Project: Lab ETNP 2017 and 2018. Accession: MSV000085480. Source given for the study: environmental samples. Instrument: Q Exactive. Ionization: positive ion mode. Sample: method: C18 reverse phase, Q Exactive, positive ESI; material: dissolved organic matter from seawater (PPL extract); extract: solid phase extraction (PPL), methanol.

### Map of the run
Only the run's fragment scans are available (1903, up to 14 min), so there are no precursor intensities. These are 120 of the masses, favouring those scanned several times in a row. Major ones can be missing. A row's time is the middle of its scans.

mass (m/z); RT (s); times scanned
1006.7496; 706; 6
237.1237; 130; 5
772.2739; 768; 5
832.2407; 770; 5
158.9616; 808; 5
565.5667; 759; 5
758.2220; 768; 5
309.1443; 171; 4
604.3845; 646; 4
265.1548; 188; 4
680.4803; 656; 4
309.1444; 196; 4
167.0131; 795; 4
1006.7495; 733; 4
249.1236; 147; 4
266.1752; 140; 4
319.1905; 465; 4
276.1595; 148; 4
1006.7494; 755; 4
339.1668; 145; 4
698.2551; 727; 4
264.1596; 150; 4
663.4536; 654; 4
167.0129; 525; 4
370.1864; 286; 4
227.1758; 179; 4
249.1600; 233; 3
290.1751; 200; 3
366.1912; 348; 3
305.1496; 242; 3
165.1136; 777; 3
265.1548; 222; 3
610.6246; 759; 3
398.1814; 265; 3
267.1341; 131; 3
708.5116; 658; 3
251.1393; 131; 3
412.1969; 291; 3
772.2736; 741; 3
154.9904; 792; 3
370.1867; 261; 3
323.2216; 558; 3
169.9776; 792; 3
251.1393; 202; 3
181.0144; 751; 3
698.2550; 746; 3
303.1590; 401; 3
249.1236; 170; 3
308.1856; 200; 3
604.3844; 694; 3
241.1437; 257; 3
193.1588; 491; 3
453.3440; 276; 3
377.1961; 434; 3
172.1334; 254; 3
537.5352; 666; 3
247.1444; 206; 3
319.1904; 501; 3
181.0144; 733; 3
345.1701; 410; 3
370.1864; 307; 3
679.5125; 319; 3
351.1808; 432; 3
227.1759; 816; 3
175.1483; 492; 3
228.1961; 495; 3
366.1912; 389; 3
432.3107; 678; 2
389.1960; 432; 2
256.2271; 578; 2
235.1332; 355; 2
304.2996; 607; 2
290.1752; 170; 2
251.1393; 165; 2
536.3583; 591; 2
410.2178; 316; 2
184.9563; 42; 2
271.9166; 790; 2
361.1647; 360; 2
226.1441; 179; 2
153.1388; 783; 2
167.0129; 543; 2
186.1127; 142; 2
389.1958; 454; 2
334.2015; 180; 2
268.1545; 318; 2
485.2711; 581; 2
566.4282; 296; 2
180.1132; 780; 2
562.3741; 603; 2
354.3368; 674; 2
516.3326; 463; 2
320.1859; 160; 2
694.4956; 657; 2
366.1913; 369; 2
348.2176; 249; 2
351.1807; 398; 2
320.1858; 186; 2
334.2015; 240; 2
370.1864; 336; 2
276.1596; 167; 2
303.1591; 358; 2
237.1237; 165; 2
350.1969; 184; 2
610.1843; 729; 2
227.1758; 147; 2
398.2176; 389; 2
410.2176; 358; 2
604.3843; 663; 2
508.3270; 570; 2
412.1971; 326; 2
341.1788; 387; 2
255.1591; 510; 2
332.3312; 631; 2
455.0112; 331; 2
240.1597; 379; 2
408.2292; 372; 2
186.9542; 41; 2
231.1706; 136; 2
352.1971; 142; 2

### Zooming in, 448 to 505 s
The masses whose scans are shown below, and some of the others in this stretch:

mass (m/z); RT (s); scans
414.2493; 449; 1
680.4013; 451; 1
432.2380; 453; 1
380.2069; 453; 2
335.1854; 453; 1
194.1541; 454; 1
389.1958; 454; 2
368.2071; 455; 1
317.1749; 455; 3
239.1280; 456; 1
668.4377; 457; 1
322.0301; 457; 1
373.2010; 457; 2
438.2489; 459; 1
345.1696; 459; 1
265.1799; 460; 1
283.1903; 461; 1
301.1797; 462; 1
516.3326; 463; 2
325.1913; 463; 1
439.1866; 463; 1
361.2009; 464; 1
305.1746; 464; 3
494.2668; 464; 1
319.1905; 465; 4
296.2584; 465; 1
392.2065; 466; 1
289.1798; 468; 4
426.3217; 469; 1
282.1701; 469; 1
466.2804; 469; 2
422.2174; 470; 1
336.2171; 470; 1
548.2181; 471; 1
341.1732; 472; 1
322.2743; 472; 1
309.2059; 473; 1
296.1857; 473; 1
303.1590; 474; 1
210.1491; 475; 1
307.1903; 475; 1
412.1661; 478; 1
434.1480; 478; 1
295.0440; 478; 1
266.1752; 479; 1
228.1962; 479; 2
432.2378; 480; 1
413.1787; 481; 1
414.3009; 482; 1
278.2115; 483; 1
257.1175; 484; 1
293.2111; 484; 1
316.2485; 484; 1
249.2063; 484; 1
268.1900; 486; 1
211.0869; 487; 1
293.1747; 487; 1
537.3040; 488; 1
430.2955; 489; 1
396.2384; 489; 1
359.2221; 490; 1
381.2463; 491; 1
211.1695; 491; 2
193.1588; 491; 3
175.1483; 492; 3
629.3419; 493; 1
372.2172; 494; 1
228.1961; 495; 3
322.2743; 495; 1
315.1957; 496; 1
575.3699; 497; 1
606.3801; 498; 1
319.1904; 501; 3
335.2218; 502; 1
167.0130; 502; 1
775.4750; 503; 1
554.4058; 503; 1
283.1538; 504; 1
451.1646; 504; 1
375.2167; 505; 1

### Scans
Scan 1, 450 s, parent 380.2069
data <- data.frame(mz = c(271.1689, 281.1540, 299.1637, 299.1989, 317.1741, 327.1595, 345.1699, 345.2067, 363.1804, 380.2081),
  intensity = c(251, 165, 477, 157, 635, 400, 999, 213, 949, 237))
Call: C20H30NO6+; most likely C20H26O6 as [M+NH4]+. No structure assigned. Estimated probability 0.96.
Peak assignments: 380.2081 = precursor; 363.1804 = C20H27O6+ loss of NH3; 345.1699 = C20H25O5+ loss of H2O + NH3; 327.1595 = C20H23O4+ loss of 2 H2O + NH3; 317.1741 = C19H25O4+ loss of CH5NO2; 299.1637 = C19H23O3+; 281.1540 = C19H21O2+; 271.1689 = C18H23O2+

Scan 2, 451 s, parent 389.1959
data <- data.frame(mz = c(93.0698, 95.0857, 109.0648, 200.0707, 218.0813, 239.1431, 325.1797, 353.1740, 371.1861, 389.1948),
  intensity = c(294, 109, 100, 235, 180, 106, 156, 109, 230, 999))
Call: Composition C22H29O6+; not identified further. Estimated probability 1.00.
Peak assignments: 389.1948 = precursor; 371.1861 = C22H27O5+ loss of H2O; 353.1740 = C22H25O4+ loss of 2 H2O; 325.1797 = C21H25O3+ loss of CH2O2 + H2O; 239.1431 = C17H19O+; 109.0648 = C7H9O+; 95.0857 = C7H11+; 93.0698 = C7H9+

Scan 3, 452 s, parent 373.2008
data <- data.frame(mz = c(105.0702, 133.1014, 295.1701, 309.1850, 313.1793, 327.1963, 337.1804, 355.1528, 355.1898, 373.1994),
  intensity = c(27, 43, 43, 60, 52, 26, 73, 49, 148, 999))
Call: Composition C22H29O5+; not identified further. Estimated probability 0.99.
Peak assignments: 373.1994 = precursor; 355.1898 = C22H27O4+ loss of H2O; 337.1804 = C22H25O3+ loss of 2 H2O; 327.1963 = C21H27O3+ loss of CH2O2; 313.1793 = C20H25O3+ loss of C2H4O2; 309.1850 = C21H25O2+ loss of CH2O2 + H2O; 295.1701 = C20H23O2+ loss of C2H6O3; 133.1014 = C10H13+; 105.0702 = C8H9+

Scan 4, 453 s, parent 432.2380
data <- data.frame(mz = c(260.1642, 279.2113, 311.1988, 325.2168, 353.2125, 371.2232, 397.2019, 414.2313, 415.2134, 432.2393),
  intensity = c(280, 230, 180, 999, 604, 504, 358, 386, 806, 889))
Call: Ion formula probably C24H34NO6+. Estimated probability 0.82.
Peak assignments: 432.2393 = precursor; 415.2134 = C24H31O6+ loss of NH3; 397.2019 = C24H29O5+ loss of H2O + NH3; 371.2232 = C23H31O4+ loss of CH3NO2; 353.2125 = C23H29O3+ loss of CH5NO3; 325.2168 = C22H29O2+; 279.2113 = C21H27+; 260.1642 = C16H22NO2+

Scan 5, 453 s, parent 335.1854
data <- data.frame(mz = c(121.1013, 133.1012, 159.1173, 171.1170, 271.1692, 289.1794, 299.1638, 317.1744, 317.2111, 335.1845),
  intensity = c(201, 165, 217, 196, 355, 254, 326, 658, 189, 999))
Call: Composition C19H27O5+; not identified further. Estimated probability 1.00.
Peak assignments: 335.1845 = precursor; 317.1744 = C19H25O4+ loss of H2O; 299.1638 = C19H23O3+ loss of 2 H2O; 289.1794 = C18H25O3+ loss of CH2O2; 271.1692 = C18H23O2+ loss of CH2O2 + H2O; 171.1170 = C13H15+; 159.1173 = C12H15+; 133.1012 = C10H13+; 121.1013 = C9H13+

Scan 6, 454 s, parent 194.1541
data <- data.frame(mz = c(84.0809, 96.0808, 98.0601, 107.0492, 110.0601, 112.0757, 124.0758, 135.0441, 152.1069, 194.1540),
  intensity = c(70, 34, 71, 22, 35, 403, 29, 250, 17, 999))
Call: Composition C12H20NO+; not identified further. Estimated probability 1.00.
Peak assignments: 194.1540 = precursor; 152.1069 = C9H14NO+ loss of C3H6; 124.0758 = C7H10NO+ loss of C5H10; 112.0757 = C6H10NO+ loss of C6H10; 110.0601 = C6H8NO+ loss of C6H12; 107.0492 = C7H7O+ loss of C5H13N; 98.0601 = C5H8NO+ loss of C7H12; 96.0808 = C6H10N+ loss of C6H10O; 84.0809 = C5H10N+

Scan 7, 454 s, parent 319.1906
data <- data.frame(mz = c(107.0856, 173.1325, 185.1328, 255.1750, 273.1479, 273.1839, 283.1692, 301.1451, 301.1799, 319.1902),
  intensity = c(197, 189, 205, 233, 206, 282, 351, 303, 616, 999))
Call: Composition C19H27O4+; not identified further. Estimated probability 1.00.
Peak assignments: 319.1902 = precursor; 301.1799 = C19H25O3+ loss of H2O; 283.1692 = C19H23O2+ loss of 2 H2O; 273.1839 = C18H25O2+ loss of CH2O2; 273.1479 = C17H21O3+ loss of C2H6O; 255.1750 = C18H23O+ loss of CH2O2 + H2O; 185.1328 = C14H17+; 173.1325 = C13H17+; 107.0856 = C8H11+

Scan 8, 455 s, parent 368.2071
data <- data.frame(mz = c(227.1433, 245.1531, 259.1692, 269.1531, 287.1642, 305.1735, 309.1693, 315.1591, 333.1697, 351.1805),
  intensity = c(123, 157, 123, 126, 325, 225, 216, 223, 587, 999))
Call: C19H30NO6+; most likely C19H26O6 as [M+NH4]+. No structure assigned. Estimated probability 0.97.
Peak assignments: 351.1805 = C19H27O6+ loss of NH3; 333.1697 = C19H25O5+ loss of H2O + NH3; 315.1591 = C19H23O4+ loss of 2 H2O + NH3; 309.1693 = C17H25O5+ loss of C2H5NO; 305.1735 = C18H25O4+ loss of CH5NO2; 287.1642 = C18H23O3+; 269.1531 = C18H21O2+; 259.1692 = C17H23O2+; 245.1531 = C16H21O2+; 227.1433 = C16H19O+

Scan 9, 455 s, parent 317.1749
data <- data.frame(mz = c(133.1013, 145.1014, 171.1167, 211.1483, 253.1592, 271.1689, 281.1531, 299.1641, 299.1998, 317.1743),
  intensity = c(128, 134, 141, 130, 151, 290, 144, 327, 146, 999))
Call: Composition C19H25O4+; not identified further. Estimated probability 1.00.
Peak assignments: 317.1743 = precursor; 299.1641 = C19H23O3+ loss of H2O; 281.1531 = C19H21O2+ loss of 2 H2O; 271.1689 = C18H23O2+ loss of CH2O2; 253.1592 = C18H21O+ loss of CH2O2 + H2O; 211.1483 = C16H19+; 171.1167 = C13H15+; 145.1014 = C11H13+; 133.1013 = C10H13+

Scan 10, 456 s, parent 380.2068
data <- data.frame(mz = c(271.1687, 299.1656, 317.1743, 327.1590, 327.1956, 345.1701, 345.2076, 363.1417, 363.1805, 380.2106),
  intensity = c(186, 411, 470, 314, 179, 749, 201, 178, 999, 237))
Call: C20H30NO6+; most likely C20H26O6 as [M+NH4]+. No structure assigned. Estimated probability 0.96.
Peak assignments: 380.2106 = precursor; 363.1805 = C20H27O6+ loss of NH3; 345.1701 = C20H25O5+ loss of H2O + NH3; 327.1590 = C20H23O4+ loss of 2 H2O + NH3; 317.1743 = C19H25O4+ loss of CH5NO2; 299.1656 = C19H23O3+; 271.1687 = C18H23O2+

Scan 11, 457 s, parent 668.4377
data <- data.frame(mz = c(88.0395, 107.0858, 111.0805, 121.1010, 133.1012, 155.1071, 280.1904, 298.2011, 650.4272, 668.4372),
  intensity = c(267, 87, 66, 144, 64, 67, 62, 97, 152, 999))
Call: Composition C36H62NO10+; not identified further. Estimated probability 0.99.
Peak assignments: 668.4372 = precursor; 650.4272 = C36H60NO9+ loss of H2O; 298.2011 = C16H28NO4+; 280.1904 = C16H26NO3+; 155.1071 = C9H15O2+; 133.1012 = C10H13+; 121.1010 = C9H13+; 111.0805 = C7H11O+; 107.0858 = C8H11+; 88.0395 = C3H6NO2+

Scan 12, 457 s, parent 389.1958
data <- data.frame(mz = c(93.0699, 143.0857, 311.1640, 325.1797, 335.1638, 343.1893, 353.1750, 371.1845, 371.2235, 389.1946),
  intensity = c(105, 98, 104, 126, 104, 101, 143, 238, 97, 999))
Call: Composition C22H29O6+; not identified further. Estimated probability 0.99.
Peak assignments: 389.1946 = precursor; 371.1845 = C22H27O5+ loss of H2O; 353.1750 = C22H25O4+ loss of 2 H2O; 343.1893 = C21H27O4+ loss of CH2O2; 335.1638 = C22H23O3+ loss of 3 H2O; 325.1797 = C21H25O3+ loss of CH2O2 + H2O; 311.1640 = C20H23O3+ loss of C2H6O3; 143.0857 = C11H11+; 93.0699 = C7H9+

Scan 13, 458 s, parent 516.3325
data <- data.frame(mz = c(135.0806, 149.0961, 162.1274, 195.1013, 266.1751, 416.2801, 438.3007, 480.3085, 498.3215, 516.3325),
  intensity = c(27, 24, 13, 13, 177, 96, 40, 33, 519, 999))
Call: Composition C30H46NO6+; not identified further. Estimated probability 1.00.
Peak assignments: 516.3325 = precursor; 498.3215 = C30H44NO5+ loss of H2O; 438.3007 = C28H40NO3+ loss of C2H6O3; 416.2801 = C25H38NO4+; 266.1751 = C15H24NO3+; 149.0961 = C10H13O+; 135.0806 = C9H11O+

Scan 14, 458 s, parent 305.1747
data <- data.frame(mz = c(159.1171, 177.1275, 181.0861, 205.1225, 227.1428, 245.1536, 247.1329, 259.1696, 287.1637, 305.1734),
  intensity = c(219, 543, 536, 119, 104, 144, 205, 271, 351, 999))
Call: Composition C18H25O4+; not identified further. Estimated probability 1.00.
Peak assignments: 305.1734 = precursor; 287.1637 = C18H23O3+ loss of H2O; 259.1696 = C17H23O2+ loss of CH2O2; 247.1329 = C15H19O3+ loss of C3H6O; 245.1536 = C16H21O2+ loss of C2H4O2; 227.1428 = C16H19O+ loss of C2H6O3; 205.1225 = C13H17O2+; 181.0861 = C10H13O3+; 177.1275 = C12H17O+; 159.1171 = C12H15+

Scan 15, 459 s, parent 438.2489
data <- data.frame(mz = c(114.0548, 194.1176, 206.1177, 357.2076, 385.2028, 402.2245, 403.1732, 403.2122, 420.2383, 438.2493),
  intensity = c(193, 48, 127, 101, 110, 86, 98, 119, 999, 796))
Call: Ion formula probably C23H36NO7+. Estimated probability 0.75.
Peak assignments: 438.2493 = precursor; 420.2383 = C23H34NO6+ loss of H2O; 403.2122 = C23H31O6+ loss of H2O + NH3; 385.2028 = C23H29O5+ loss of 2 H2O + NH3; 357.2076 = C22H29O4+; 206.1177 = C12H16NO2+; 194.1176 = C11H16NO2+; 114.0548 = C5H8NO2+

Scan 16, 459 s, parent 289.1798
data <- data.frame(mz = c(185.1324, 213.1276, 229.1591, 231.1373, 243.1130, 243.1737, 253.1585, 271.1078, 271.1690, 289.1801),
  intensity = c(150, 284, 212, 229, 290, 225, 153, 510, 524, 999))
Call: Composition C18H25O3+; not identified further. Estimated probability 1.00.
Peak assignments: 289.1801 = precursor; 271.1690 = C18H23O2+ loss of H2O; 253.1585 = C18H21O+ loss of 2 H2O; 243.1737 = C17H23O+ loss of CH2O2; 231.1373 = C15H19O2+ loss of C3H6O; 229.1591 = C16H21O+ loss of C2H4O2; 213.1276 = C15H17O+ loss of C3H8O2; 185.1324 = C14H17+

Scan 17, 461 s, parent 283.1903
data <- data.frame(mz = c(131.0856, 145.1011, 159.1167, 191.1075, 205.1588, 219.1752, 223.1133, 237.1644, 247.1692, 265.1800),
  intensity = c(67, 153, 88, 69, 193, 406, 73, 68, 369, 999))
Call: Ion formula probably C16H27O4+. Estimated probability 0.77.
Peak assignments: 265.1800 = C16H25O3+ loss of H2O; 247.1692 = C16H23O2+ loss of 2 H2O; 219.1752 = C15H23O+ loss of CH2O2 + H2O; 205.1588 = C14H21O+ loss of C2H6O3; 145.1011 = C11H13+; 131.0856 = C10H11+

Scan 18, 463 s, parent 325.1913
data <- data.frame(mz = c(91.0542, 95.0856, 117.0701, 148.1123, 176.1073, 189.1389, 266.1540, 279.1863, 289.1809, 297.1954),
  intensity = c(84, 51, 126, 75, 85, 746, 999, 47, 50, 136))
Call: Composition C20H25N2O2+; not identified further. Estimated probability 0.99.
Peak assignments: 297.1954 = C19H25N2O+ loss of CO; 279.1863 = C19H23N2+ loss of CH2O2; 266.1540 = C18H20NO+ loss of C2H5NO; 189.1389 = C12H17N2+; 176.1073 = C11H14NO+; 148.1123 = C10H14N+; 117.0701 = C9H9+; 95.0856 = C7H11+; 91.0542 = C7H7+

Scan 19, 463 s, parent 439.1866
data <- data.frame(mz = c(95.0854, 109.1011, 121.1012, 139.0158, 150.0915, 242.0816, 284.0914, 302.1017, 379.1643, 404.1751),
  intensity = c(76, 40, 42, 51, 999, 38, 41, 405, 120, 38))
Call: Ion formula probably C24H27N2O6+. Estimated probability 0.75.
Peak assignments: 379.1643 = C22H23N2O4+ loss of C2H4O2; 302.1017 = C16H16NO5+; 284.0914 = C16H14NO4+; 150.0915 = C9H12NO+; 121.1012 = C9H13+; 95.0854 = C7H11+

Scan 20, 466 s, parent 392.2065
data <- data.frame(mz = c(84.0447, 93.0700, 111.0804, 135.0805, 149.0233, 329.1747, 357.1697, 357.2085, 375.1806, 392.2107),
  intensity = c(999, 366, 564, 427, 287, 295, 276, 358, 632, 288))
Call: Composition C21H30NO6+; not identified further. Estimated probability 1.00.
Peak assignments: 392.2107 = precursor; 375.1806 = C21H27O6+ loss of NH3; 357.1697 = C21H25O5+ loss of H2O + NH3; 329.1747 = C20H25O4+ loss of CH5NO2; 149.0233 = C8H5O3+; 135.0805 = C9H11O+; 111.0804 = C7H11O+; 93.0700 = C7H9+

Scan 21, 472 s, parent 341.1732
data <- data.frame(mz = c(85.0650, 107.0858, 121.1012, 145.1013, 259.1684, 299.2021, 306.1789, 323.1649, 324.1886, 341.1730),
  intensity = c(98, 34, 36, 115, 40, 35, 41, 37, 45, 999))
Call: Composition C19H26NaO4+; not identified further. Another ion of the same compound would help confirm this. Estimated probability 0.96.
Peak assignments: 341.1730 = precursor; 259.1684 = C17H23O2+ loss of C2H3NaO2; 145.1013 = C11H13+; 121.1012 = C9H13+; 107.0858 = C8H11+; 85.0650 = C5H9O+

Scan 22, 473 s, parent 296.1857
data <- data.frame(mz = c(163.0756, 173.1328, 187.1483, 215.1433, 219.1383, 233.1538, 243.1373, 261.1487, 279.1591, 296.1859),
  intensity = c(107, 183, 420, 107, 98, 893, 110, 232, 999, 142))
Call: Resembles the [M+NH4]+ spectrum of Ambrosic acid (C=C(C(=O)O)C1CC2(C)C(=O)CCC23OC1CC3C, m/z 282.1700); the precursor differs by +CH2. Formula C16H22O4, [M+NH4]+. The scaffold is a hypothesis.
Peak assignments: 296.1859 = precursor; 279.1591 = C16H23O4+ loss of NH3; 261.1487 = C16H21O3+ loss of H2O + NH3; 243.1373 = C16H19O2+ loss of 2 H2O + NH3; 233.1538 = C15H21O2+ loss of CH5NO2; 219.1383 = C14H19O2+ loss of C2H7NO2; 215.1433 = C15H19O+; 187.1483 = C14H19+; 173.1328 = C13H17+; 163.0756 = C10H11O2+

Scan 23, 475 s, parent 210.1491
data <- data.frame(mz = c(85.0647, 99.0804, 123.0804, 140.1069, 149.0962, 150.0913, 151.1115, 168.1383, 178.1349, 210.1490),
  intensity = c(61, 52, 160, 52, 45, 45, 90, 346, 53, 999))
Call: Composition C12H20NO2+; not identified further. Estimated probability 1.00.
Peak assignments: 210.1490 = precursor; 168.1383 = C10H18NO+ loss of C2H2O; 151.1115 = C10H15O+ loss of C2H5NO; 150.0913 = C9H12NO+ loss of C3H8O; 149.0962 = C10H13O+ loss of C2H7NO; 140.1069 = C8H14NO+ loss of C4H6O; 123.0804 = C8H11O+ loss of C4H9NO; 99.0804 = C6H11O+; 85.0647 = C5H9O+

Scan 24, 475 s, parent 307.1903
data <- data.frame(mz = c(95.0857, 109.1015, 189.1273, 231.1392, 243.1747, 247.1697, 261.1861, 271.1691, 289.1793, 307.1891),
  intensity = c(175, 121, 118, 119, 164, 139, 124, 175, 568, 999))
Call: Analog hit: artemisinin | CC1CCC2C(C)C(=O)OC3OC4(C)CCC1C32OO4 | [M+H-H2O]+ | delta +42.0470 | +C3H6. That gives C18H27O4+. The formula is firmer than the structure.
Peak assignments: 307.1891 = precursor; 289.1793 = C18H25O3+ loss of H2O; 271.1691 = C18H23O2+ loss of 2 H2O; 261.1861 = C17H25O2+ loss of CH2O2; 247.1697 = C16H23O2+ loss of C2H4O2; 243.1747 = C17H23O+ loss of CH2O2 + H2O; 189.1273 = C13H17O+; 95.0857 = C7H11+

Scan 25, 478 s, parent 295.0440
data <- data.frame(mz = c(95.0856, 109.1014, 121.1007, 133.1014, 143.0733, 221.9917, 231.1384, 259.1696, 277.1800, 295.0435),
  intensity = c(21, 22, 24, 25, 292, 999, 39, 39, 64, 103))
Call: C13H16BrN2O+; most likely C13H15BrN2O as [M+H]+. No structure assigned. Estimated probability 0.95. Class: Indoles and derivatives.
Peak assignments: 295.0435 = precursor; 221.9917 = C10H9BrN+ loss of C3H7NO; 143.0733 = C10H9N+•

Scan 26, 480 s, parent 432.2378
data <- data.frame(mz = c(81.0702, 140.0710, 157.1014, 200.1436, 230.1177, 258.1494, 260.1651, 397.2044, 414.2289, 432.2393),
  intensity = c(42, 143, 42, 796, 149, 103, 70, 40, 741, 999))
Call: Composition C24H34NO6+; not identified further. Estimated probability 0.91.
Peak assignments: 432.2393 = precursor; 414.2289 = C24H32NO5+ loss of H2O; 260.1651 = C16H22NO2+; 258.1494 = C16H20NO2+; 230.1177 = C14H16NO2+; 200.1436 = C14H18N+; 157.1014 = C12H13+; 140.0710 = C7H10NO2+; 81.0702 = C6H9+

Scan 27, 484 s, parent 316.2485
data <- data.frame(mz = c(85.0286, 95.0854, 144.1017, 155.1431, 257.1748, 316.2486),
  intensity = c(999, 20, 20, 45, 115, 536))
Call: acylcarnitine; CAR 10:0; C17H33NO4; [M+H]+.
Peak assignments: 316.2486 = precursor; 257.1748 = C14H25O4+ loss of C3H9N; 155.1431 = C10H19O+; 85.0286 = C4H5O2+

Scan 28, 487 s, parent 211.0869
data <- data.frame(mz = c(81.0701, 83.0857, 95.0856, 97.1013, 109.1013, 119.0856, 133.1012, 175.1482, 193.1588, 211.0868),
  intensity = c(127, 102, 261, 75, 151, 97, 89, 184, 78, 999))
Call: Composition C13H11N2O+; not identified further.

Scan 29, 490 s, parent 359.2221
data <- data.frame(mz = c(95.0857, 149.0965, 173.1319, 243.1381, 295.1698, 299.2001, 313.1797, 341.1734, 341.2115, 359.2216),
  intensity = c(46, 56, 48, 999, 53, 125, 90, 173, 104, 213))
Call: Composition C22H31O4+; not identified further. Estimated probability 0.99.
Peak assignments: 359.2216 = precursor; 341.2115 = C22H29O3+ loss of H2O; 313.1797 = C20H25O3+ loss of C2H6O; 299.2001 = C20H27O2+ loss of C2H4O2; 295.1698 = C20H23O2+; 243.1381 = C16H19O2+; 173.1319 = C13H17+; 149.0965 = C10H13O+; 95.0857 = C7H11+

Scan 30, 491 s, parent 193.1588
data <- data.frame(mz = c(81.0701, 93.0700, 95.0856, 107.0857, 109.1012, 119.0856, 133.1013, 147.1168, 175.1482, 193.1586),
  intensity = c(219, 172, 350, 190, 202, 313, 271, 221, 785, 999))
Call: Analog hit: 12-Hydroxy lauric acid | O=C(O)CCCCCCCCCCCO | [M+H-2H2O]+ | delta +12.0000 | +C. That gives C13H21O+. Treat the relationship as a lead only.
Peak assignments: 193.1586 = precursor; 175.1482 = C13H19+ loss of H2O; 147.1168 = C11H15+ loss of C2H6O; 133.1013 = C10H13+ loss of C3H8O; 119.0856 = C9H11+ loss of C4H10O; 109.1012 = C8H13+ loss of C5H8O; 107.0857 = C8H11+ loss of C5H10O; 95.0856 = C7H11+ loss of C6H10O; 93.0700 = C7H9+; 81.0701 = C6H9+

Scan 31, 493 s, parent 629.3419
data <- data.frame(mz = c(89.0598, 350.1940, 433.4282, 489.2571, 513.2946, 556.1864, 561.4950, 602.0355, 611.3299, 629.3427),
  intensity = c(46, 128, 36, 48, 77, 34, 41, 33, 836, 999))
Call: Neutral losses: H2O to 611.3299. Low-mass fragments fit 89.0598 C4H9O2+. No confident formula. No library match.

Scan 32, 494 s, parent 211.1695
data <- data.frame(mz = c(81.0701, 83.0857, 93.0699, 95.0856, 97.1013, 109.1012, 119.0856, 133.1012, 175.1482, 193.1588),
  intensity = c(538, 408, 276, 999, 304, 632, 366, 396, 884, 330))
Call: Likely the lipid FA 13:1;O (C13H24O3, [M+H-H2O]+). Estimated probability 0.72.
Peak assignments: 193.1588 = C13H21O+ loss of H2O; 175.1482 = C13H19+ loss of 2 H2O; 133.1012 = C10H13+; 109.1012 = C8H13+; 97.1013 = C7H13+; 95.0856 = C7H11+; 93.0699 = C7H9+; 83.0857 = C6H11+; 81.0701 = C6H9+

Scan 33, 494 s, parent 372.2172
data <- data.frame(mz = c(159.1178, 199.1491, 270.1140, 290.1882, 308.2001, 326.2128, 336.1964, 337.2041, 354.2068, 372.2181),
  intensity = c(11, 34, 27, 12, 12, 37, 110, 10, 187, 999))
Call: Composition C22H30NO4+; not identified further. Estimated probability 1.00.
Peak assignments: 372.2181 = precursor; 354.2068 = C22H28NO3+ loss of H2O; 336.1964 = C22H26NO2+ loss of 2 H2O; 326.2128 = C21H28NO2+ loss of CH2O2; 308.2001 = C21H26NO+ loss of CH2O2 + H2O; 199.1491 = C15H19+; 159.1178 = C12H15+

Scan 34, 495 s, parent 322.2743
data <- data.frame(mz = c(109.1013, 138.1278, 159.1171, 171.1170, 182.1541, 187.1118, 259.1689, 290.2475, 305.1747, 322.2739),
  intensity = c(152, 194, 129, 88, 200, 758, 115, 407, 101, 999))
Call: C20H36NO2+; most likely C20H35NO2 as [M+H]+. No structure assigned. Estimated probability 0.77.
Peak assignments: 322.2739 = precursor; 290.2475 = C19H32NO+ loss of CH4O; 182.1541 = C11H20NO+; 171.1170 = C13H15+; 159.1171 = C12H15+; 138.1278 = C9H16N+; 109.1013 = C8H13+

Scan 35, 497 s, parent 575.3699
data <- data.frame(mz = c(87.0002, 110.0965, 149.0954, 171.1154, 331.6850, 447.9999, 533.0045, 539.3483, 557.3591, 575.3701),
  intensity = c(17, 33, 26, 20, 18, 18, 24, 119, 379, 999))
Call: Ion formula probably C32H51N2O7+. Estimated probability 0.63.
Peak assignments: 575.3701 = precursor; 557.3591 = C32H49N2O6+ loss of H2O; 539.3483 = C32H47N2O5+ loss of 2 H2O; 149.0954 = C10H13O+; 110.0965 = C7H12N+

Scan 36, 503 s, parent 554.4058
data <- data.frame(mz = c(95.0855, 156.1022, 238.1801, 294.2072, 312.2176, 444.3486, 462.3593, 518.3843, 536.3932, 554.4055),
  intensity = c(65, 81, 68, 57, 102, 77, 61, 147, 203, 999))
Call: C31H56NO7+; most likely C31H55NO7 as [M+H]+. No structure assigned. Estimated probability 0.86.
Peak assignments: 554.4055 = precursor; 536.3932 = C31H54NO6+ loss of H2O; 518.3843 = C31H52NO5+ loss of 2 H2O; 462.3593 = C28H48NO4+ loss of C3H8O3; 444.3486 = C28H46NO3+; 312.2176 = C17H30NO4+; 294.2072 = C17H28NO3+; 238.1801 = C14H24NO2+; 156.1022 = C8H14NO2+; 95.0855 = C7H11+

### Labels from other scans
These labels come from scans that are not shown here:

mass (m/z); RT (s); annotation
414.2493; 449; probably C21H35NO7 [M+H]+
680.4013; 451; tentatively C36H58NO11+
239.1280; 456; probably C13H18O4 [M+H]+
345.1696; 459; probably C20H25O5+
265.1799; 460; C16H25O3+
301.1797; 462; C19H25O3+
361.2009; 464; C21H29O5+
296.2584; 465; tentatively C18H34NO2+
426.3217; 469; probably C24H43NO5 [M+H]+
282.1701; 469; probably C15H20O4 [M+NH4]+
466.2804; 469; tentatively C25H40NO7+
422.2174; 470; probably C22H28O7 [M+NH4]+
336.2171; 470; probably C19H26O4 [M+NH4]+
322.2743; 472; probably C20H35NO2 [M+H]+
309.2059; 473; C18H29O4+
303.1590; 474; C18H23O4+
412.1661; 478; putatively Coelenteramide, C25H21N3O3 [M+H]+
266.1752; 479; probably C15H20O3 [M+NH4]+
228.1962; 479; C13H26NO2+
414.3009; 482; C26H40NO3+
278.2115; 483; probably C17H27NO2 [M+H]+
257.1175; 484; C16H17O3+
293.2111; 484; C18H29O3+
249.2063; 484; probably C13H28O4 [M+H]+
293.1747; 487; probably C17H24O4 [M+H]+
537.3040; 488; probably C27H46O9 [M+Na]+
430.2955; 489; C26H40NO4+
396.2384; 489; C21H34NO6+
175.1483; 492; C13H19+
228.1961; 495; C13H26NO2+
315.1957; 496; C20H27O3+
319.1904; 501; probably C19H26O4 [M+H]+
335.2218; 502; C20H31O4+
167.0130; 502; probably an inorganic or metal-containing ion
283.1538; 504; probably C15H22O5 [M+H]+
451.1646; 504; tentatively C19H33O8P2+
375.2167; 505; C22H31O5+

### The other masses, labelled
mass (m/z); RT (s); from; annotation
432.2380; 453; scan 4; tentatively C24H34NO6+
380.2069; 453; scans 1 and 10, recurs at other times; probably C20H26O6 [M+NH4]+ (perhaps background, or a peak's tail)
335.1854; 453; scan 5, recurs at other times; C19H27O5+ (perhaps background, or a peak's tail)
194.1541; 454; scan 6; C12H20NO+
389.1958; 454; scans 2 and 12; C22H29O6+
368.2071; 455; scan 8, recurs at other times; probably C19H26O6 [M+NH4]+ (perhaps background, or a peak's tail)
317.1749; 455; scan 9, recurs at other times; C19H25O4+ (perhaps background, or a peak's tail)
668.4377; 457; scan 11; C36H62NO10+
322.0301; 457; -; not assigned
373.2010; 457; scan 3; C22H29O5+
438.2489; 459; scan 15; tentatively C23H36NO7+
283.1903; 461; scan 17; tentatively C16H27O4+
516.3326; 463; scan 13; C30H46NO6+
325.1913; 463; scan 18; C20H25N2O2+
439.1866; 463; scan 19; tentatively C24H27N2O6+
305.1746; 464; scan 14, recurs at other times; C18H25O4+ (perhaps background, or a peak's tail)
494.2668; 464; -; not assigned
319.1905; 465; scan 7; C19H27O4+
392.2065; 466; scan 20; C21H30NO6+
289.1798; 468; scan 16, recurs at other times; C18H25O3+ (perhaps background, or a peak's tail)
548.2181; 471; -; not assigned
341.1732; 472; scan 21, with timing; probably [M+Na]+ of the molecule that gives 336.2171 (C19H26O4)
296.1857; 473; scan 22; probably C16H22O4 [M+NH4]+
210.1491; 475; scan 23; C12H20NO2+
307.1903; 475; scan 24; C18H27O4+
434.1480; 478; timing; probably [M+Na]+ of the molecule that gives 412.1661 (putatively Coelenteramide)
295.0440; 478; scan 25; probably C13H15BrN2O [M+H]+
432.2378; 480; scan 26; C24H34NO6+
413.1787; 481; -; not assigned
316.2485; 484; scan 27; CAR 10:0, C17H33NO4 [M+H]+
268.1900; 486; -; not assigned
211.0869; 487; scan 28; probably C13H11N2O+
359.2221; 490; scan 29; C22H31O4+
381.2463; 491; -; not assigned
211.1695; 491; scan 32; likely FA 13:1;O, C13H24O3 [M+H-H2O]+
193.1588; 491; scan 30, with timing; probably [M+H-2H2O]+ of the molecule that gives 211.1695 (likely FA 13:1;O)
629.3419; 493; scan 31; not assigned
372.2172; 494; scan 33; C22H30NO4+
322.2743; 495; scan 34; probably C20H35NO2 [M+H]+
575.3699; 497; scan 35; tentatively C32H51N2O7+
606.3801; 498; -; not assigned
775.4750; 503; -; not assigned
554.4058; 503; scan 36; probably C31H55NO7 [M+H]+

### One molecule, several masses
- At 470 s, 2 masses probably come from one molecule, C19H26O4: 336.2171 [M+NH4]+ and 341.1732 [M+Na]+.
- At 478 s, 2 masses probably come from one molecule, putatively Coelenteramide (C25H21N3O3): 412.1661 [M+H]+ and 434.1480 [M+Na]+.
- At 491 s, 2 masses probably come from one molecule, likely FA 13:1;O (C13H24O3): 211.1695 [M+H-H2O]+ and 193.1588 [M+H-2H2O]+.